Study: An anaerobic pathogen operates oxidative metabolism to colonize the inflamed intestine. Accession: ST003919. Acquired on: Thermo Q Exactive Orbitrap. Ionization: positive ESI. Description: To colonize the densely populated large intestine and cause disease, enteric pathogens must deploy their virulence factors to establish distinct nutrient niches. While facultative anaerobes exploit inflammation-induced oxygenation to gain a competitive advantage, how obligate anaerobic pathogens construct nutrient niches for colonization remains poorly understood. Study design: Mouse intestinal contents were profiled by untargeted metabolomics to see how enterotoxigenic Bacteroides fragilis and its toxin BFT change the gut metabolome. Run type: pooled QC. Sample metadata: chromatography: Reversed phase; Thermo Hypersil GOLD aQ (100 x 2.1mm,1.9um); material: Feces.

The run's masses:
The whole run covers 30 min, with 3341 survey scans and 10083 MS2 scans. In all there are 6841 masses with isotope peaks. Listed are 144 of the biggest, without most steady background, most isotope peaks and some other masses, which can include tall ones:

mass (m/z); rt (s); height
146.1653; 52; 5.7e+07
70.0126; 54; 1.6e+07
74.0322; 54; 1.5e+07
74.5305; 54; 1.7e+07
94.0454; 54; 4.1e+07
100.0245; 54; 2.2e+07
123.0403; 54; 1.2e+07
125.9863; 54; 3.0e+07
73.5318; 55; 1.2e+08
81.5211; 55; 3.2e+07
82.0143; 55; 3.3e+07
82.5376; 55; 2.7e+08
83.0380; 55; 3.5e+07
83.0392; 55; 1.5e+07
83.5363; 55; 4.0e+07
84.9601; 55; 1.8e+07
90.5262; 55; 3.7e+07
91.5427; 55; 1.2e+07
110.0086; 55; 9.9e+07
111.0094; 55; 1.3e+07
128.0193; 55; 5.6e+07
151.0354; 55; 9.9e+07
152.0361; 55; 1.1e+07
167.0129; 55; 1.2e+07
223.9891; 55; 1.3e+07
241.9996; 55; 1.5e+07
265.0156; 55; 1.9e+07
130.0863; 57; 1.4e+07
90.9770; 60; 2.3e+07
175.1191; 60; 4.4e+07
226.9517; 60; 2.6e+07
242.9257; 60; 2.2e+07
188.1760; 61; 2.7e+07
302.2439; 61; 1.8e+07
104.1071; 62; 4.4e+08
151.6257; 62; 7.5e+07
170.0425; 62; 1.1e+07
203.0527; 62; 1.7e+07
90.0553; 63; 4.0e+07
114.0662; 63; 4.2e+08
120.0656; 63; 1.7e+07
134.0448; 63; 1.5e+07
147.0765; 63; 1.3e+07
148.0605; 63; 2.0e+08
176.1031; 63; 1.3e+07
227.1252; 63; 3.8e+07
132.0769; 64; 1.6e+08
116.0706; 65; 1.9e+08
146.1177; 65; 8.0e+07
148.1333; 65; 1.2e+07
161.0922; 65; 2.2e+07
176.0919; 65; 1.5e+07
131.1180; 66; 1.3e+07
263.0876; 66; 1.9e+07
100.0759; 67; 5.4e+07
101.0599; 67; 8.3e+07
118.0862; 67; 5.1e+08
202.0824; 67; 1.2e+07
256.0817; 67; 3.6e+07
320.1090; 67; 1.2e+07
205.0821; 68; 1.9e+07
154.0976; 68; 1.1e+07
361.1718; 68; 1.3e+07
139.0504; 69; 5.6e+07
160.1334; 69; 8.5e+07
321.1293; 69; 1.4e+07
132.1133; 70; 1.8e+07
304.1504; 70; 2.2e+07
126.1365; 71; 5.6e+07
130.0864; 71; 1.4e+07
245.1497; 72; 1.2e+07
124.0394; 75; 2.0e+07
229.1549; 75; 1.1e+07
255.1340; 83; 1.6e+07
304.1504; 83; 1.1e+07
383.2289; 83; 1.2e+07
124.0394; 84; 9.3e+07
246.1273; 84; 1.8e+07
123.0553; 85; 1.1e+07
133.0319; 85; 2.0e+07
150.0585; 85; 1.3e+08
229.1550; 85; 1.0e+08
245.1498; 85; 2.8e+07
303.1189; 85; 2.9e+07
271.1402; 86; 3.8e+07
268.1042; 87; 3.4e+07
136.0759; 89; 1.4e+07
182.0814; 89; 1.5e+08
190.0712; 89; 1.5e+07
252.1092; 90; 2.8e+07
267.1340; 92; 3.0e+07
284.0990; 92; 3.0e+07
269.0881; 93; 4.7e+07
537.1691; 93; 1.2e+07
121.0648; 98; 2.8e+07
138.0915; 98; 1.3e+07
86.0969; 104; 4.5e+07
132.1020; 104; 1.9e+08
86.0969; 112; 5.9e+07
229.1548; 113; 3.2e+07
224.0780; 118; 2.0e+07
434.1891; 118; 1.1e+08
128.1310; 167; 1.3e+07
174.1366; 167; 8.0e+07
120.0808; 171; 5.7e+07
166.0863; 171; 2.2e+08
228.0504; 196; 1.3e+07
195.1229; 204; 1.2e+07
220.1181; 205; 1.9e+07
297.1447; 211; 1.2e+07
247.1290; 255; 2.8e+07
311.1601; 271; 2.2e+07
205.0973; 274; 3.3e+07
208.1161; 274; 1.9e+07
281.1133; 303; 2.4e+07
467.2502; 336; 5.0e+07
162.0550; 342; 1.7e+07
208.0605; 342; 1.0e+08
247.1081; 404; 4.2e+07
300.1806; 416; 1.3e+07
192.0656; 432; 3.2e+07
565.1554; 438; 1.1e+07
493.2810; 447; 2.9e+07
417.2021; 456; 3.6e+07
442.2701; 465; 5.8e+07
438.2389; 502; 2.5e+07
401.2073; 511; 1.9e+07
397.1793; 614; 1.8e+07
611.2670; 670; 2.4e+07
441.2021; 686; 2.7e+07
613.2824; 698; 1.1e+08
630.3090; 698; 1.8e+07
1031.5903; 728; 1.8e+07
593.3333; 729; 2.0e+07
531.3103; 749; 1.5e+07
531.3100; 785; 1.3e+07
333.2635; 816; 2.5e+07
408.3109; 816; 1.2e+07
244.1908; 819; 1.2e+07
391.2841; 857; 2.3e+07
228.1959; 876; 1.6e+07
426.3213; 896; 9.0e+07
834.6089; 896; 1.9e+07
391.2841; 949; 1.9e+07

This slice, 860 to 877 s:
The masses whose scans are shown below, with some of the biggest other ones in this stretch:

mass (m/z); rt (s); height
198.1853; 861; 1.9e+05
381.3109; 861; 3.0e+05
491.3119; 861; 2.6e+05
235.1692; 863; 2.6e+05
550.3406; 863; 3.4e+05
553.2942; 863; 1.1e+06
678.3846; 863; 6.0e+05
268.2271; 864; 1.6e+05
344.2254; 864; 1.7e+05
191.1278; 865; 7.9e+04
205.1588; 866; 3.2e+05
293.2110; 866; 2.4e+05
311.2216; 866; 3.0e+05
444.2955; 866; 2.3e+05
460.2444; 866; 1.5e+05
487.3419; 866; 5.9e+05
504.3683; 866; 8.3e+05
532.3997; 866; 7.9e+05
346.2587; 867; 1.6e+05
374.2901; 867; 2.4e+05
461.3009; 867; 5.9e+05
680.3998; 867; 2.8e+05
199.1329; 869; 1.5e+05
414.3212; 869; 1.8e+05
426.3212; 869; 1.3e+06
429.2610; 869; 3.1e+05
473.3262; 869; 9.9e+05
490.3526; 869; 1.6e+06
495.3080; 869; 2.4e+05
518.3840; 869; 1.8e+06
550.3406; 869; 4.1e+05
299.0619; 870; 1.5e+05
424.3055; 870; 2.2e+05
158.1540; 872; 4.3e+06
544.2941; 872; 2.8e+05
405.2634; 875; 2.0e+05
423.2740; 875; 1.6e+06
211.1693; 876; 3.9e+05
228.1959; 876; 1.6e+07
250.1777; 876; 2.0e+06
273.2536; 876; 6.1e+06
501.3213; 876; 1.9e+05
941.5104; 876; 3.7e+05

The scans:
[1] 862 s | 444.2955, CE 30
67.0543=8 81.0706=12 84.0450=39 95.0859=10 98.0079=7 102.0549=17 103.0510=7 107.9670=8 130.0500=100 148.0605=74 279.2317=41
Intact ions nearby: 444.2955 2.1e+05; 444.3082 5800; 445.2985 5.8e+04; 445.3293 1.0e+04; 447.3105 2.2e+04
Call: [M+H]+ of C23H41NO7; a weak lead is 2-(17-carboxyheptadecanoylamino)pentanedioic acid, O=C(O)CCCCCCCCCCCCCCCCC(=O)NC(CCC(=O)O)C(=O)O or something close to it. Likely class: Carboxylic acids and derivatives.
Peak formulas, by exact mass:
  m/z 279.2317 C18H31O2+
  m/z 148.0605 C5H10NO4+
  m/z 130.0500 C5H8NO3+
  m/z 102.0549 C4H8NO2+
  m/z 95.0859 C7H11+
  m/z 84.0450 C4H6NO+
  m/z 81.0706 C6H9+
  m/z 67.0543 C5H7+
Structure candidates for C23H41NO7 [M+H]+, most likely first:
  2-(17-carboxyheptadecanoylamino)pentanedioic acid, O=C(O)CCCCCCCCCCCCCCCCC(=O)NC(CCC(=O)O)C(=O)O, p=17%
  O=C(O)CCC(NC(=O)CCCCCCCC1OC1CCCCCCCCO)C(=O)O (in silico), p=5%
  CCCCCCC(O)CC1OC1CCCCCCCC(=O)NC(CCC(=O)O)C(=O)O (in silico), p=4%
  not listed, p=74%

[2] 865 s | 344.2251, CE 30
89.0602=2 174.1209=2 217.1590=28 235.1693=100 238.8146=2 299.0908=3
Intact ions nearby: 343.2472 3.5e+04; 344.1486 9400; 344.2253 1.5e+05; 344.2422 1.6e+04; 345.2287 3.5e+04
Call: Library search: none. Tentative formulas, best first: C18H34NO3S+ 0.72. Top candidate: [M+H]+ of C18H33NO3S. Under C18H34NO3S+: peaks explained: 235.1693 C15H23O2+, 217.1590 C15H21O+.

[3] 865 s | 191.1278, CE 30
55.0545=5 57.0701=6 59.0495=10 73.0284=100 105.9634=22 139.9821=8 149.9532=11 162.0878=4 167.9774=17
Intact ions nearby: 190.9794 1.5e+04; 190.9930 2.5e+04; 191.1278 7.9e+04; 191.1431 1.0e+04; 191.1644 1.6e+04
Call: Likely formula C9H18O4 ([M+H]+, ion C9H19O4+).
Peak formulas, by exact mass:
  m/z 73.0284 C3H5O2+
  m/z 59.0495 C3H7O+
  m/z 57.0701 C4H9+
  m/z 55.0545 C4H7+
Structure candidates for C9H18O4 [M+H]+, most likely first:
  2-(2-butoxyethoxy)ethyl formate, CCCCOCCOCCOC=O, p=13%
  not listed, p=87%

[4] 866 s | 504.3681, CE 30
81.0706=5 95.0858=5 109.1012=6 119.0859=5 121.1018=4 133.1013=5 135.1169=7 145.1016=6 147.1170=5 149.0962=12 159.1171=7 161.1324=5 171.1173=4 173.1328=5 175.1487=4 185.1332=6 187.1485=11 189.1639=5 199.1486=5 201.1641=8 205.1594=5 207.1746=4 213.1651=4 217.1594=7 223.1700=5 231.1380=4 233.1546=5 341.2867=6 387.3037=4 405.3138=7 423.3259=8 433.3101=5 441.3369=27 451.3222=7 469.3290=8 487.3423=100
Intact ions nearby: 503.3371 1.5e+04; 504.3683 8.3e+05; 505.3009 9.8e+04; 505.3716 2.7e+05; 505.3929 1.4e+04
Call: Likely formula C30H46O5 ([M+NH4]+, ion C30H50NO5+).
Peak formulas, by exact mass:
  m/z 487.3423 C30H47O5+ (NH3 lost)
  m/z 451.3222 C30H43O3+ (2 H2O + NH3 lost)
  m/z 441.3369 C29H45O3+ (CH5NO2 lost)
  m/z 433.3101 C30H41O2+
  m/z 423.3259 C29H43O2+
  m/z 233.1546 C15H21O2+
  m/z 231.1380 C15H19O2+
  m/z 223.1700 C14H23O2+
  m/z 217.1594 C15H21O+
  m/z 207.1746 C14H23O+
  m/z 205.1594 C14H21O+
  m/z 201.1641 C15H21+
  m/z 199.1486 C15H19+
  m/z 189.1639 C14H21+
  m/z 187.1485 C14H19+
  m/z 185.1332 C14H17+
  m/z 173.1328 C13H17+
  m/z 161.1324 C12H17+
  m/z 159.1171 C12H15+
  m/z 149.0962 C10H13O+
  m/z 147.1170 C11H15+
  m/z 145.1016 C11H13+
  m/z 135.1169 C10H15+
  m/z 133.1013 C10H13+
  m/z 121.1018 C9H13+
  m/z 119.0859 C9H11+
  m/z 109.1012 C8H13+
  m/z 95.0858 C7H11+
  m/z 81.0706 C6H9+

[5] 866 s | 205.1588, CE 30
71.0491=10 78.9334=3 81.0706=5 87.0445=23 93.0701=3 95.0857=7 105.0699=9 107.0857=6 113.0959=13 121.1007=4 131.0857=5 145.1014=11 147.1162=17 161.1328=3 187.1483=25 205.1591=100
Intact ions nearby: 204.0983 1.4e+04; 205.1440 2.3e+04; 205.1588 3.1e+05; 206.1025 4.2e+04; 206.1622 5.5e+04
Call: Ion formula C14H21O+; adduct and structure open.
Peak formulas, by exact mass:
  m/z 205.1591 precursor
  m/z 187.1483 C14H19+ (H2O lost)
  m/z 161.1328 C12H17+ (C2H4O lost)
  m/z 147.1162 C11H15+ (C3H6O lost)
  m/z 145.1014 C11H13+ (C3H8O lost)
  m/z 131.0857 C10H11+ (C4H10O lost)
  m/z 121.1007 C9H13+ (C5H8O lost)
  m/z 113.0959 C7H13O+ (C7H8 lost)
  m/z 107.0857 C8H11+ (C6H10O lost)
  m/z 105.0699 C8H9+
  m/z 95.0857 C7H11+
  m/z 93.0701 C7H9+
  m/z 81.0706 C6H9+
  m/z 71.0491 C4H7O+

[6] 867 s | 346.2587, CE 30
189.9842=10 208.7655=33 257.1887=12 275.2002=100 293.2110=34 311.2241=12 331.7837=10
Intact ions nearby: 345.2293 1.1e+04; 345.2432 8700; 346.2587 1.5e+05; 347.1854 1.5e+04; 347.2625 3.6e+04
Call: Tentative composition C18H36NO5+. The call may need more than this one scan.
Peak formulas, by exact mass:
  m/z 293.2110 C18H29O3+ (2 H2O + NH3 lost)
  m/z 275.2002 C18H27O2+

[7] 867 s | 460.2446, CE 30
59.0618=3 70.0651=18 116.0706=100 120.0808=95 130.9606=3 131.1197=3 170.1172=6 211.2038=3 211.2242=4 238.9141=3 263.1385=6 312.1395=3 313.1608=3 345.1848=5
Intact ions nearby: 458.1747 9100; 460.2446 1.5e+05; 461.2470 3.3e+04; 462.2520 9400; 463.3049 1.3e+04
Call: Likely formula C24H33N3O6 ([M+H]+, ion C24H34N3O6+).
Peak formulas, by exact mass:
  m/z 263.1385 C14H19N2O3+
  m/z 170.1172 C9H16NO2+
  m/z 120.0808 C8H10N+
  m/z 116.0706 C5H10NO2+
  m/z 70.0651 C4H8N+

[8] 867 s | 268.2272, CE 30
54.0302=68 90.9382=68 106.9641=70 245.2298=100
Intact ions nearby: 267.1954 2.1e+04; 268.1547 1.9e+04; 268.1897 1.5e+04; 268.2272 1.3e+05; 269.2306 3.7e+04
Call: Tentative composition C16H30NO2+. Some main peaks are unassigned, so the spectrum may be mixed.

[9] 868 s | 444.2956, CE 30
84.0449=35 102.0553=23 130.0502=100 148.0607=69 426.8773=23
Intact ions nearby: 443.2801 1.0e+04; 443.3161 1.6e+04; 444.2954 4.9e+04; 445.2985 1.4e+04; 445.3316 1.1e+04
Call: Likely 2-(17-carboxyheptadecanoylamino)pentanedioic acid, O=C(O)CCCCCCCCCCCCCCCCC(=O)NC(CCC(=O)O)C(=O)O or a close isomer (C23H41NO7, [M+H]+).
Peak formulas, by exact mass:
  m/z 148.0607 C5H10NO4+
  m/z 130.0502 C5H8NO3+
  m/z 102.0553 C4H8NO2+
  m/z 84.0449 C4H6NO+

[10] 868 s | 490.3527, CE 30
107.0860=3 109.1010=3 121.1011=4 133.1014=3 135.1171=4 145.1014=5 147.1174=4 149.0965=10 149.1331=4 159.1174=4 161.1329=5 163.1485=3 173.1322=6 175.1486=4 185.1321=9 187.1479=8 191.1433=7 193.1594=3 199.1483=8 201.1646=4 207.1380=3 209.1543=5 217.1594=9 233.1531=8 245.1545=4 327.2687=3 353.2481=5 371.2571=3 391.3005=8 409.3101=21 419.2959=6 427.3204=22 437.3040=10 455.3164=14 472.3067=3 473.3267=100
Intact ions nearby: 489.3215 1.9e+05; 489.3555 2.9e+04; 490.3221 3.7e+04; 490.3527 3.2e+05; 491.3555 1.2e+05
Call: Likely formula C29H44O5 ([M+NH4]+, ion C29H48NO5+).
Peak formulas, by exact mass:
  m/z 473.3267 C29H45O5+ (NH3 lost)
  m/z 455.3164 C29H43O4+ (H2O + NH3 lost)
  m/z 427.3204 C28H43O3+ (CH5NO2 lost)
  m/z 419.2959 C29H39O2+
  m/z 409.3101 C28H41O2+
  m/z 391.3005 C28H39O+
  m/z 245.1545 C16H21O2+
  m/z 233.1531 C15H21O2+
  m/z 217.1594 C15H21O+
  m/z 209.1543 C13H21O2+
  m/z 199.1483 C15H19+
  m/z 191.1433 C13H19O+
  m/z 187.1479 C14H19+
  m/z 185.1321 C14H17+
  m/z 175.1486 C13H19+
  m/z 173.1322 C13H17+
  m/z 161.1329 C12H17+
  m/z 149.1331 C11H17+
  m/z 149.0965 C10H13O+
  m/z 145.1014 C11H13+
  m/z 135.1171 C10H15+

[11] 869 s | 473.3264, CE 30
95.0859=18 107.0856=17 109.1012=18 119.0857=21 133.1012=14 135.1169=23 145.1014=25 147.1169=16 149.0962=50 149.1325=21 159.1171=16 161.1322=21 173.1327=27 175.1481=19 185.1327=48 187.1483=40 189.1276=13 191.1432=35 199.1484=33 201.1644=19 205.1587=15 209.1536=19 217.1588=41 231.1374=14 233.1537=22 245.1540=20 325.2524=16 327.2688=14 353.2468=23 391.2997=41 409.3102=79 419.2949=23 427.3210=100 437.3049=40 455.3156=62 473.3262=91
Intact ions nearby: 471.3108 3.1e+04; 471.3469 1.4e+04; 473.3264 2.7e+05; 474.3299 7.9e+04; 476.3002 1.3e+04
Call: Elutes with scan 10, and the two masses fit one molecule, C29H44O5, as [M+NH4]+ there and [M+H]+ here. So this ion is probably C29H45O5+.
Peak formulas, by exact mass:
  m/z 473.3262 precursor
  m/z 455.3156 C29H43O4+ (H2O lost)
  m/z 437.3049 C29H41O3+ (2 H2O lost)
  m/z 427.3210 C28H43O3+ (CH2O2 lost)
  m/z 419.2949 C29H39O2+ (3 H2O lost)
  m/z 409.3102 C28H41O2+ (CH2O2 + H2O lost)
  m/z 391.2997 C28H39O+
  m/z 353.2468 C24H33O2+
  m/z 327.2688 C23H35O+
  m/z 325.2524 C23H33O+
  m/z 245.1540 C16H21O2+
  m/z 233.1537 C15H21O2+
  m/z 231.1374 C15H19O2+
  m/z 217.1588 C15H21O+
  m/z 209.1536 C13H21O2+
  m/z 205.1587 C14H21O+
  m/z 201.1644 C15H21+
  m/z 199.1484 C15H19+
  m/z 191.1432 C13H19O+
  m/z 189.1276 C13H17O+
  m/z 187.1483 C14H19+
  m/z 185.1327 C14H17+
  m/z 175.1481 C13H19+
  m/z 173.1327 C13H17+
  m/z 161.1322 C12H17+
  m/z 159.1171 C12H15+
  m/z 149.1325 C11H17+
  m/z 149.0962 C10H13O+
  m/z 147.1169 C11H15+
  m/z 145.1014 C11H13+
  m/z 135.1169 C10H15+
  m/z 133.1012 C10H13+
  m/z 119.0857 C9H11+
  m/z 109.1012 C8H13+
  m/z 107.0856 C8H11+
  m/z 95.0859 C7H11+

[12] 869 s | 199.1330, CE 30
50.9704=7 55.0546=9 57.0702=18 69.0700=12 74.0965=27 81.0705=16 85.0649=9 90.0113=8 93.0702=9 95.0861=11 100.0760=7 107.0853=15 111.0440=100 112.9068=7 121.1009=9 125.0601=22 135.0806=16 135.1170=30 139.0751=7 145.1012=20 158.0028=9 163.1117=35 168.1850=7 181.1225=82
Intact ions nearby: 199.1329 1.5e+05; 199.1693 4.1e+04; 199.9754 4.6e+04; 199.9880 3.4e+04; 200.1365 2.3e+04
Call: Ion formula C11H19O3+; adduct and structure open.
Peak formulas, by exact mass:
  m/z 181.1225 C11H17O2+ (H2O lost)
  m/z 163.1117 C11H15O+ (2 H2O lost)
  m/z 145.1012 C11H13+ (3 H2O lost)
  m/z 139.0751 C8H11O2+ (C3H8O lost)
  m/z 135.1170 C10H15+ (CH2O2 + H2O lost)
  m/z 135.0806 C9H11O+
  m/z 125.0601 C7H9O2+ (C4H10O lost)
  m/z 121.1009 C9H13+ (C2H6O3 lost)
  m/z 111.0440 C6H7O2+ (C5H12O lost)
  m/z 107.0853 C8H11+ (C3H8O3 lost)
  m/z 95.0861 C7H11+
  m/z 93.0702 C7H9+
  m/z 85.0649 C5H9O+
  m/z 81.0705 C6H9+
  m/z 69.0700 C5H9+
  m/z 57.0702 C4H9+
  m/z 55.0546 C4H7+

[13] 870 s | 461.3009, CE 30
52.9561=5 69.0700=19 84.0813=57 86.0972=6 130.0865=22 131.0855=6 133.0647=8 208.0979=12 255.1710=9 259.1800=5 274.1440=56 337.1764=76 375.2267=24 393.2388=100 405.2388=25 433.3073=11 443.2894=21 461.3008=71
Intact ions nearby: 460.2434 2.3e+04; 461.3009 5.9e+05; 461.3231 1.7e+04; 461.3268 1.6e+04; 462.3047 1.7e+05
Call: Likely formula C26H40N2O5 ([M+H]+, ion C26H41N2O5+).
Peak formulas, by exact mass:
  m/z 461.3008 precursor
  m/z 443.2894 C26H39N2O4+ (H2O lost)
  m/z 433.3073 C25H41N2O4+ (CO lost)
  m/z 405.2388 C22H33N2O5+ (C4H8 lost)
  m/z 393.2388 C21H33N2O5+ (C5H8 lost)
  m/z 337.1764 C17H25N2O5+
  m/z 274.1440 C16H20NO3+
  m/z 259.1800 C16H23N2O+
  m/z 255.1710 C13H23N2O3+
  m/z 208.0979 C11H14NO3+
  m/z 133.0647 C9H9O+
  m/z 131.0855 C10H11+
  m/z 130.0865 C6H12NO2+
  m/z 86.0972 C5H12N+
  m/z 84.0813 C5H10N+
  m/z 69.0700 C5H9+

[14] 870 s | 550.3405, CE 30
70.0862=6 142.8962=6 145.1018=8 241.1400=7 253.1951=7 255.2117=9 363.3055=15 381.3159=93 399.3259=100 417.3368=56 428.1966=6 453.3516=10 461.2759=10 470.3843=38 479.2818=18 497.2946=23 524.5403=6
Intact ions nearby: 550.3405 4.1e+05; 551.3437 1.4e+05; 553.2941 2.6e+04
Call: Ion formula C27H52NO8S+; adduct and structure open.

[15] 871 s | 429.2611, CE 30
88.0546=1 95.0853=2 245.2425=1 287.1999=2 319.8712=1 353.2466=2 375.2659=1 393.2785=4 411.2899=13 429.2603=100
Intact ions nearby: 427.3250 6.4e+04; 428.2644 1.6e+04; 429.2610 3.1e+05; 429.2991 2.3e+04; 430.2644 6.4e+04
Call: Tentative composition C24H38NaO5+. Another ion of the same compound would help confirm this.

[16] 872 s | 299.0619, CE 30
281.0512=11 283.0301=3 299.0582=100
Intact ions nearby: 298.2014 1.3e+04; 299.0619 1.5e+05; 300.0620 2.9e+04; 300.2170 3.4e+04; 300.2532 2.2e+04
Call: Likely siloxane background ion.

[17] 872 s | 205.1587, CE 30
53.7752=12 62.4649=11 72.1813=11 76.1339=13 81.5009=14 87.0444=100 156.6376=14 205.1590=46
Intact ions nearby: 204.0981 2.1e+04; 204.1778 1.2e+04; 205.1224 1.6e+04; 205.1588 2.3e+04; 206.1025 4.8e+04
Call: Tentative composition C14H21O+. A better scan would help confirm this. Some main peaks are unassigned, so the spectrum may be mixed.

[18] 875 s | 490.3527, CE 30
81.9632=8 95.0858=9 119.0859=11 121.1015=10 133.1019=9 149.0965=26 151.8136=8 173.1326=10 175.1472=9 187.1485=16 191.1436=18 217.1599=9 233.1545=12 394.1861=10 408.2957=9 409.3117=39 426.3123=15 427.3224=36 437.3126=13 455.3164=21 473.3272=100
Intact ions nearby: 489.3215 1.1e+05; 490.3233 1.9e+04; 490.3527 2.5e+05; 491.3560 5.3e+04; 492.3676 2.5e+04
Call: Ion formula C29H48NO5+; adduct and structure open.
Peak formulas, by exact mass:
  m/z 473.3272 C29H45O5+ (NH3 lost)
  m/z 455.3164 C29H43O4+ (H2O + NH3 lost)
  m/z 437.3126 C25H43NO5+•
  m/z 427.3224 C28H43O3+ (CH5NO2 lost)
  m/z 426.3123 C28H42O3+•
  m/z 409.3117 C28H41O2+
  m/z 233.1545 C15H21O2+
  m/z 191.1436 C13H19O+
  m/z 187.1485 C14H19+
  m/z 173.1326 C13H17+
  m/z 149.0965 C10H13O+
  m/z 133.1019 C10H13+
  m/z 121.1015 C9H13+
  m/z 119.0859 C9H11+
  m/z 95.0858 C7H11+

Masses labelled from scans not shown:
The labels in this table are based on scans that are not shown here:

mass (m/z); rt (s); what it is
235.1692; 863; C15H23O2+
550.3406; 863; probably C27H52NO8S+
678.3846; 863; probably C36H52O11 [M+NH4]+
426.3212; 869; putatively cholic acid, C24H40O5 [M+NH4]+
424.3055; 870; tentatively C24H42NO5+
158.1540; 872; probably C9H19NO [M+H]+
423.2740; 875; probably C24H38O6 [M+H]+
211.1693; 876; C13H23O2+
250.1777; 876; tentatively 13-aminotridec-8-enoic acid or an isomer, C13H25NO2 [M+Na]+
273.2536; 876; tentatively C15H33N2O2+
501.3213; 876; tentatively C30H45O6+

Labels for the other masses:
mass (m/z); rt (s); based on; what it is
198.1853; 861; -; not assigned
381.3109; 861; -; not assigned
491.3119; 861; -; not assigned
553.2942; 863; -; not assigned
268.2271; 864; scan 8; tentatively C16H30NO2+ (the spectrum may be mixed)
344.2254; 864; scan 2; not assigned
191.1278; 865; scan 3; probably C9H18O4 [M+H]+
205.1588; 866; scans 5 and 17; C14H21O+
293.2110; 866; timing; probably [M+H-2H2O]+ of the molecule that gives 346.2587 (tentatively C18H32O5)
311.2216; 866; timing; probably [M+H-H2O]+ of the molecule that gives 346.2587 (tentatively C18H32O5)
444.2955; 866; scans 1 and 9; likely 2-(17-carboxyheptadecanoylamino)pentanedioic acid or an isomer, C23H41NO7 [M+H]+
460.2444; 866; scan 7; probably C24H33N3O6 [M+H]+
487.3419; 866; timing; probably [M+H]+ of the molecule that gives 504.3683 (C30H46O5)
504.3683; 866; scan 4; probably C30H46O5 [M+NH4]+
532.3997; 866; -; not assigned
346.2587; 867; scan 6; tentatively C18H36NO5+, which with 311.2216 and 293.2110 fits [M+NH4]+ of C18H32O5
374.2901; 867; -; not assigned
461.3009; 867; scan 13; probably C26H40N2O5 [M+H]+
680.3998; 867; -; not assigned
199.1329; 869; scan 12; C11H19O3+
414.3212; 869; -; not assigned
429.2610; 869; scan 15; tentatively C24H38NaO5+
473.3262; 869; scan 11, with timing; probably [M+H]+ of the molecule that gives 490.3526 (C29H44O5)
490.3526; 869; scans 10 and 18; probably C29H44O5 [M+NH4]+
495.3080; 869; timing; probably [M+Na]+ of the molecule that gives 490.3526 (C29H44O5)
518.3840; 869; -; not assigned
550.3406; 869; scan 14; probably C27H52NO8S+
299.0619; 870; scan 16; probably a siloxane background ion
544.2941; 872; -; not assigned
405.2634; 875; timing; probably [M+H-H2O]+ of the molecule that gives 423.2740 (C24H38O6)
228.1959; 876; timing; probably [M+H]+ of the molecule that gives 250.1777 (tentatively 13-aminotridec-8-enoic acid or an isomer)
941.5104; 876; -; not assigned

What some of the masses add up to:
- At 866 s, 2 masses probably come from one molecule, C30H46O5: 504.3683 [M+NH4]+ and 487.3419 [M+H]+.
- At 867 s, 3 masses probably come from one molecule, C18H32O5: 346.2587 [M+NH4]+, 311.2216 [M+H-H2O]+ and 293.2110 [M+H-2H2O]+.
- At 869 s, 3 masses probably come from one molecule, C29H44O5: 490.3526 [M+NH4]+, 473.3262 [M+H]+ and 495.3080 [M+Na]+.
- At 875 s, 2 masses probably come from one molecule, C24H38O6: 423.2740 [M+H]+ and 405.2634 [M+H-H2O]+.
- At 876 s, 2 masses probably come from one molecule, tentatively 13-aminotridec-8-enoic acid or an isomer (C13H25NO2): 250.1777 [M+Na]+ and 228.1959 [M+H]+.